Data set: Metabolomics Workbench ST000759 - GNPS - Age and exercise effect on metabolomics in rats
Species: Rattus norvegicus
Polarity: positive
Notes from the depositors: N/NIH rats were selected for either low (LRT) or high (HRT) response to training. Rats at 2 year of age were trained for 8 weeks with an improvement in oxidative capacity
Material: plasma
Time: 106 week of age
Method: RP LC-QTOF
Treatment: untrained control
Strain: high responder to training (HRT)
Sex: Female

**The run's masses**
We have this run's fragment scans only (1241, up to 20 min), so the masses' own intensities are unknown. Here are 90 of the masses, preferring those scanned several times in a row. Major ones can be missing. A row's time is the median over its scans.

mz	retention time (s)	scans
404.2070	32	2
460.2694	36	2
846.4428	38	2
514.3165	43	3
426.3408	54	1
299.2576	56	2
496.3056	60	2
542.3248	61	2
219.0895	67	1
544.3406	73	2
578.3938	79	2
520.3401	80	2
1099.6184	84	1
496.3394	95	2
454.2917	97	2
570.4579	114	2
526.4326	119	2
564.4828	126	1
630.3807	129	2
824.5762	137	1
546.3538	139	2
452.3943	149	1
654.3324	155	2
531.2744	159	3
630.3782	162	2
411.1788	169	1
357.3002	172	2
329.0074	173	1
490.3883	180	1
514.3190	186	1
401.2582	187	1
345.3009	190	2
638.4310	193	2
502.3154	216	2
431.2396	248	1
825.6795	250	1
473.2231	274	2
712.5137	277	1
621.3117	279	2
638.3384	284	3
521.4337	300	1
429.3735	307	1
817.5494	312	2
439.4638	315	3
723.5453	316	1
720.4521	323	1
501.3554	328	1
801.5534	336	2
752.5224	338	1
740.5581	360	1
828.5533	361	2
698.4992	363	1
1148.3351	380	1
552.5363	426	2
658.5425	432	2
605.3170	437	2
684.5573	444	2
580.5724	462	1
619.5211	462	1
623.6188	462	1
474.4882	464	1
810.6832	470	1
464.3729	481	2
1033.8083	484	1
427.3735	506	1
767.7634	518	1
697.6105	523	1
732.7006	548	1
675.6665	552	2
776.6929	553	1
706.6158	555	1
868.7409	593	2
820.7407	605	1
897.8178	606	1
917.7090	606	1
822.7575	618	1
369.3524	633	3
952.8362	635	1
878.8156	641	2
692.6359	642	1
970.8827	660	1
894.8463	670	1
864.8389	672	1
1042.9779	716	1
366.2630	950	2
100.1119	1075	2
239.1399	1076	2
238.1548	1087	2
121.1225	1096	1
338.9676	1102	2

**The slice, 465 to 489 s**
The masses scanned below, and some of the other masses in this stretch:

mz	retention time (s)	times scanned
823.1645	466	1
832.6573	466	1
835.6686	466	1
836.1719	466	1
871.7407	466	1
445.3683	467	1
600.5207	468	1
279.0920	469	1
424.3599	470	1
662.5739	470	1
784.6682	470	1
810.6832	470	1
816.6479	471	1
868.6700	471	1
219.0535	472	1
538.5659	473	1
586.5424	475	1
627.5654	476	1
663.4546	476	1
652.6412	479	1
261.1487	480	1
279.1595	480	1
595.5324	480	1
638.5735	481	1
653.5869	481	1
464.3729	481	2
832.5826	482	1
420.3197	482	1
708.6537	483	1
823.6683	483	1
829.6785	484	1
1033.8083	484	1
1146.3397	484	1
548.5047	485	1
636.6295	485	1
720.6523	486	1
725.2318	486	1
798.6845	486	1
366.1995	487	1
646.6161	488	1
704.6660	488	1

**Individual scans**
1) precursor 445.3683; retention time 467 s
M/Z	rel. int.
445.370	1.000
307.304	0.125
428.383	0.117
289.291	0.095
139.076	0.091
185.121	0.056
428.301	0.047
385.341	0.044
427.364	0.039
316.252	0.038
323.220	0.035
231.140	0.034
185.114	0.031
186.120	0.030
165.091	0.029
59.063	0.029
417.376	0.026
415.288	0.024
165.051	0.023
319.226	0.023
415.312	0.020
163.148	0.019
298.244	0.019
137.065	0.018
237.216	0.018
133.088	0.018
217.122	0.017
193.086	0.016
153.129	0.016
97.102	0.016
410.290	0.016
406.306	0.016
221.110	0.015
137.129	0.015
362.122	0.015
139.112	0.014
Tentative composition C29H49O3+. The call may need more than this one scan.

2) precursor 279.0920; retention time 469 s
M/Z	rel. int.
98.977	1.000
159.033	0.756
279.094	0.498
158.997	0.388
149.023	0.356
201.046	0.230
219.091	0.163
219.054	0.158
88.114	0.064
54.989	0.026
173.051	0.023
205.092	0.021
Likely metal adduct ion.

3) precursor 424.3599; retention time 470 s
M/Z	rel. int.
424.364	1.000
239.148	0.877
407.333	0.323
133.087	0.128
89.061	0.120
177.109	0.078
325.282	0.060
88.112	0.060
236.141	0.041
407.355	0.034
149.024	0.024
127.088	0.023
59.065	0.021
Mass differences fit NH3 to 407.333. By mass alone: 89.061 C4H9O2+, 88.112 C5H14N+.

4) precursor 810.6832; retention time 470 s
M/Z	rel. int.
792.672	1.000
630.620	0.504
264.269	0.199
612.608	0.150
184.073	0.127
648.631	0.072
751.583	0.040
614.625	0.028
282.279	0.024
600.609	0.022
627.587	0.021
A weak lead: HexCer 42:2;O2, C48H91NO8, [M+H]+.
Assigned peaks:
264.269 C18H34N+
612.608 C42H78NO+
630.620 C42H80NO2+
648.631 C42H82NO3+
792.672 C48H90NO7+ (loss of H2O)

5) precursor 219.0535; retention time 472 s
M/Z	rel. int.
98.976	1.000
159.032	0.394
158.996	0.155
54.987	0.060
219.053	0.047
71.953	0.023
Likely metal adduct ion.

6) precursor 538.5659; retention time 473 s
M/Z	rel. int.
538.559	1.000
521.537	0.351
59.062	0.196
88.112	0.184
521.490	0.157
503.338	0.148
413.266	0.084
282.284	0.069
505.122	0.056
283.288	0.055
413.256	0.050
Mass differences fit NH3 to 521.537. By mass alone: 88.112 C5H14N+.

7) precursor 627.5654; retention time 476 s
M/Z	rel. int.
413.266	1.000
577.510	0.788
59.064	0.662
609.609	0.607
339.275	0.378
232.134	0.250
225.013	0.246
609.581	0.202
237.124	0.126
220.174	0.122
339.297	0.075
Tentative composition C37H75N2O5+. This ion alone may not settle the call.

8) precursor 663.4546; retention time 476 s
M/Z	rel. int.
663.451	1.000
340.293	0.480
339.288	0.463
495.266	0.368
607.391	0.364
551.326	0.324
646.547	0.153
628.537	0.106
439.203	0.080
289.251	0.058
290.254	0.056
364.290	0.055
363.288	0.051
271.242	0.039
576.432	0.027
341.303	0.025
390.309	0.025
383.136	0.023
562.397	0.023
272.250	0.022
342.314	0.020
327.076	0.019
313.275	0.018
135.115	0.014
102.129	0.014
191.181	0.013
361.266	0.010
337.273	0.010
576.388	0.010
Likely formula C42H63O4P ([M+H]+, ion C42H64O4P+).

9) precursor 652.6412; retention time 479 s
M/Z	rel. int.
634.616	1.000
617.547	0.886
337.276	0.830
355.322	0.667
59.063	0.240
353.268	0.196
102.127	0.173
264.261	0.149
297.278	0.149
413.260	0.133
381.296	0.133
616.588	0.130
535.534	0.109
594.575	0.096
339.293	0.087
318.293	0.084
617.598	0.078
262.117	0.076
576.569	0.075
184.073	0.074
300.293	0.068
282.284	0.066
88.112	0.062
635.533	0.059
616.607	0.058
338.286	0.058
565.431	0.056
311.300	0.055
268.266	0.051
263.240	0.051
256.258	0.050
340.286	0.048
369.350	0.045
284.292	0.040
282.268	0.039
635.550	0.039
By mass alone: 102.127 C6H16N+, 88.112 C5H14N+.

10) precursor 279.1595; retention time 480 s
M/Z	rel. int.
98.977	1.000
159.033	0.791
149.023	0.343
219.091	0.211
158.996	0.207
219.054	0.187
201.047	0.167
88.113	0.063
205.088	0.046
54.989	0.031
Reads as calcium adduct ion (CaC10H27N2O4+).

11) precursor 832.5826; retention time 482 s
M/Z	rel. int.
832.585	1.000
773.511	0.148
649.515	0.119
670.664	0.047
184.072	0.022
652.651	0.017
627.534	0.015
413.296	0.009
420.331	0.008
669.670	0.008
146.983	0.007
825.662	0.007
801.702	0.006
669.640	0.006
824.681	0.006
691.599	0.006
Likely formula C46H84NO8P ([M+Na]+, ion C46H84NNaO8P+). Likely class: Glycerophospholipids.
Assigned peaks:
146.983 C2H5NaO4P+
773.511 C43H75NaO8P+ (loss of C3H9N)
832.585 precursor

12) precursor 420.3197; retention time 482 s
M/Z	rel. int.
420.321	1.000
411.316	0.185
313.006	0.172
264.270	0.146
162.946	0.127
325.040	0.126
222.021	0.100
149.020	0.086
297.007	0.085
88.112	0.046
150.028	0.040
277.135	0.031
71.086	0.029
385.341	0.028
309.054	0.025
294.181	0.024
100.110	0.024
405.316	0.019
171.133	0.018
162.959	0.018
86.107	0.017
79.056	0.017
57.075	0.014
By mass alone: 88.112 C5H14N+, 71.086 C5H11+.

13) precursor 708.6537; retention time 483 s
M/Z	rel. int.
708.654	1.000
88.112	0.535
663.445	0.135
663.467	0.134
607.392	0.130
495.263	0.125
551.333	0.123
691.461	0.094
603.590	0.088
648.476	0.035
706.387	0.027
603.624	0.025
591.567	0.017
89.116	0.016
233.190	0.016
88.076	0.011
By mass alone: 88.112 C5H14N+. Ranked ion formulas (unconfirmed): C44H86NO5+, score 0.12.

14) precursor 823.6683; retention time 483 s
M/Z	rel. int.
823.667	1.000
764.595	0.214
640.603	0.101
Lipid SM 41:1;O2 (C46H93N2O6P, [M+Na]+); chains and positions are not fixed.
Assigned peaks:
764.595 C43H84NNaO6P+ (loss of C3H9N)
823.667 precursor

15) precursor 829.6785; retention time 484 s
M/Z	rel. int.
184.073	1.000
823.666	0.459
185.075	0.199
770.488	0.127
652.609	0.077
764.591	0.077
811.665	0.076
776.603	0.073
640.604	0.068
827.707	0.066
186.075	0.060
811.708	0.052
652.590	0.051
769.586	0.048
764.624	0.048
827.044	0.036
Tentative composition C47H94N2O7P+.
Assigned peaks:
184.073 C5H15NO4P+
811.665 C47H92N2O6P+ (loss of H2O)

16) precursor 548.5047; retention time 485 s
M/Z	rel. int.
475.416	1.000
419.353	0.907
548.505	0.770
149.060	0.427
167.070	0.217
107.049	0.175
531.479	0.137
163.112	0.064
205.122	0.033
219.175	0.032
[M+NH4]+ of C35H62O3; probably Irganox 1076, CCCCCCCCCCCCCCCCCCOC(=O)CCc1cc(C(C)(C)C)c(O)c(C(C)(C)C)c1 or a near isomer. Likely class: Fatty Acyls.
Ranked candidates for C35H62O3 [M+NH4]+:
43% Irganox 1076, CCCCCCCCCCCCCCCCCCOC(=O)CCc1cc(C(C)(C)C)c(O)c(C(C)(C)C)c1
3% octadecyl 3-(2,3-ditert-butyl-4-hydroxyphenyl)propanoate, CCCCCCCCCCCCCCCCCCOC(=O)CCc1ccc(O)c(C(C)(C)C)c1C(C)(C)C
54% not listed
Assigned peaks:
107.049 C7H7O+
149.060 C9H9O2+
163.112 C11H15O+
167.070 C9H11O3+
419.353 C27H47O3+
475.416 C31H55O3+ (loss of C4H11N)
531.479 C35H63O3+ (loss of NH3)
548.505 precursor

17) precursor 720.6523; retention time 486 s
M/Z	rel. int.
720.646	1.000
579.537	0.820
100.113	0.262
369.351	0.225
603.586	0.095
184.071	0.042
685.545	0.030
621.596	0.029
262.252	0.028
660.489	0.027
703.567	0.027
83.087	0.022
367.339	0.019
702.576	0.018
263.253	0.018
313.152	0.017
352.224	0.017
Tentative composition C45H86NO5+. A better scan would help confirm this.
Ranked candidates for C45H85NO5 [M+H]+:
18% CCCCCCCCC=CCCCCCCCC(=O)OCC(COCCN(CC)CC)OC(=O)CCCCCCCC=CCCCCCCCC
82% not listed
Assigned peaks:
100.113 C6H14N+
369.351 C27H45+
579.537 C37H71O4+
603.586 C44H75+
720.646 precursor

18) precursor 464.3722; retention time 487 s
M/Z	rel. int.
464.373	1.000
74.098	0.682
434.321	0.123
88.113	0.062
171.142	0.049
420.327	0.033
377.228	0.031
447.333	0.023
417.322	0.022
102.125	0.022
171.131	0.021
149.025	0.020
Tentative composition C28H50NO4+. A better scan would help confirm this.

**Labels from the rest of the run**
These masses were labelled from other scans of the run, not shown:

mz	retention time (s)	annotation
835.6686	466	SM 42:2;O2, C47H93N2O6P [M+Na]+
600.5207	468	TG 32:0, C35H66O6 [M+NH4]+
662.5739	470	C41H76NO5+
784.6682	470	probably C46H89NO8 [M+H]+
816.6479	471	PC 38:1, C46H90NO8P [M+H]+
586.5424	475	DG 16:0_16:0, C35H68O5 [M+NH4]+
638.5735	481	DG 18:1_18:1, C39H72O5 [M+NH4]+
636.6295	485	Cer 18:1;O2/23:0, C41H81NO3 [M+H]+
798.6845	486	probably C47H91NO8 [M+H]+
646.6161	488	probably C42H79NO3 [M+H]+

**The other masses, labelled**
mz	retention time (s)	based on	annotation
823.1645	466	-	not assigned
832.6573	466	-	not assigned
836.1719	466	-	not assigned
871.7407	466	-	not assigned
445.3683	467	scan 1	tentatively C29H49O3+
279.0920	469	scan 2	probably a metal adduct ion
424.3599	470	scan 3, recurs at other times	not assigned (perhaps background, or a peak's tail)
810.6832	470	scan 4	tentatively HexCer 42:2;O2, C48H91NO8 [M+H]+
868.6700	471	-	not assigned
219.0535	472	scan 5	probably a metal adduct ion
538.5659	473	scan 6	not assigned
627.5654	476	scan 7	tentatively C37H75N2O5+
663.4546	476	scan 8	probably C42H63O4P [M+H]+
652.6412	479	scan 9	not assigned
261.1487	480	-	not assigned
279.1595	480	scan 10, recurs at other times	probably a calcium adduct ion (perhaps background, or a peak's tail)
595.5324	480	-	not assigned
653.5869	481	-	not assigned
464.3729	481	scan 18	tentatively C28H50NO4+
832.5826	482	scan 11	probably C46H84NO8P [M+Na]+
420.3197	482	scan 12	not assigned
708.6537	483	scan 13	not assigned
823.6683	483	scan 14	SM 41:1;O2, C46H93N2O6P [M+Na]+
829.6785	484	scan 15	tentatively C47H94N2O7P+
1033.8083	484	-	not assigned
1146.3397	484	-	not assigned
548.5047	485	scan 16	likely Irganox 1076 or an isomer, C35H62O3 [M+NH4]+, usually a lab contaminant
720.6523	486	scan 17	tentatively C45H86NO5+
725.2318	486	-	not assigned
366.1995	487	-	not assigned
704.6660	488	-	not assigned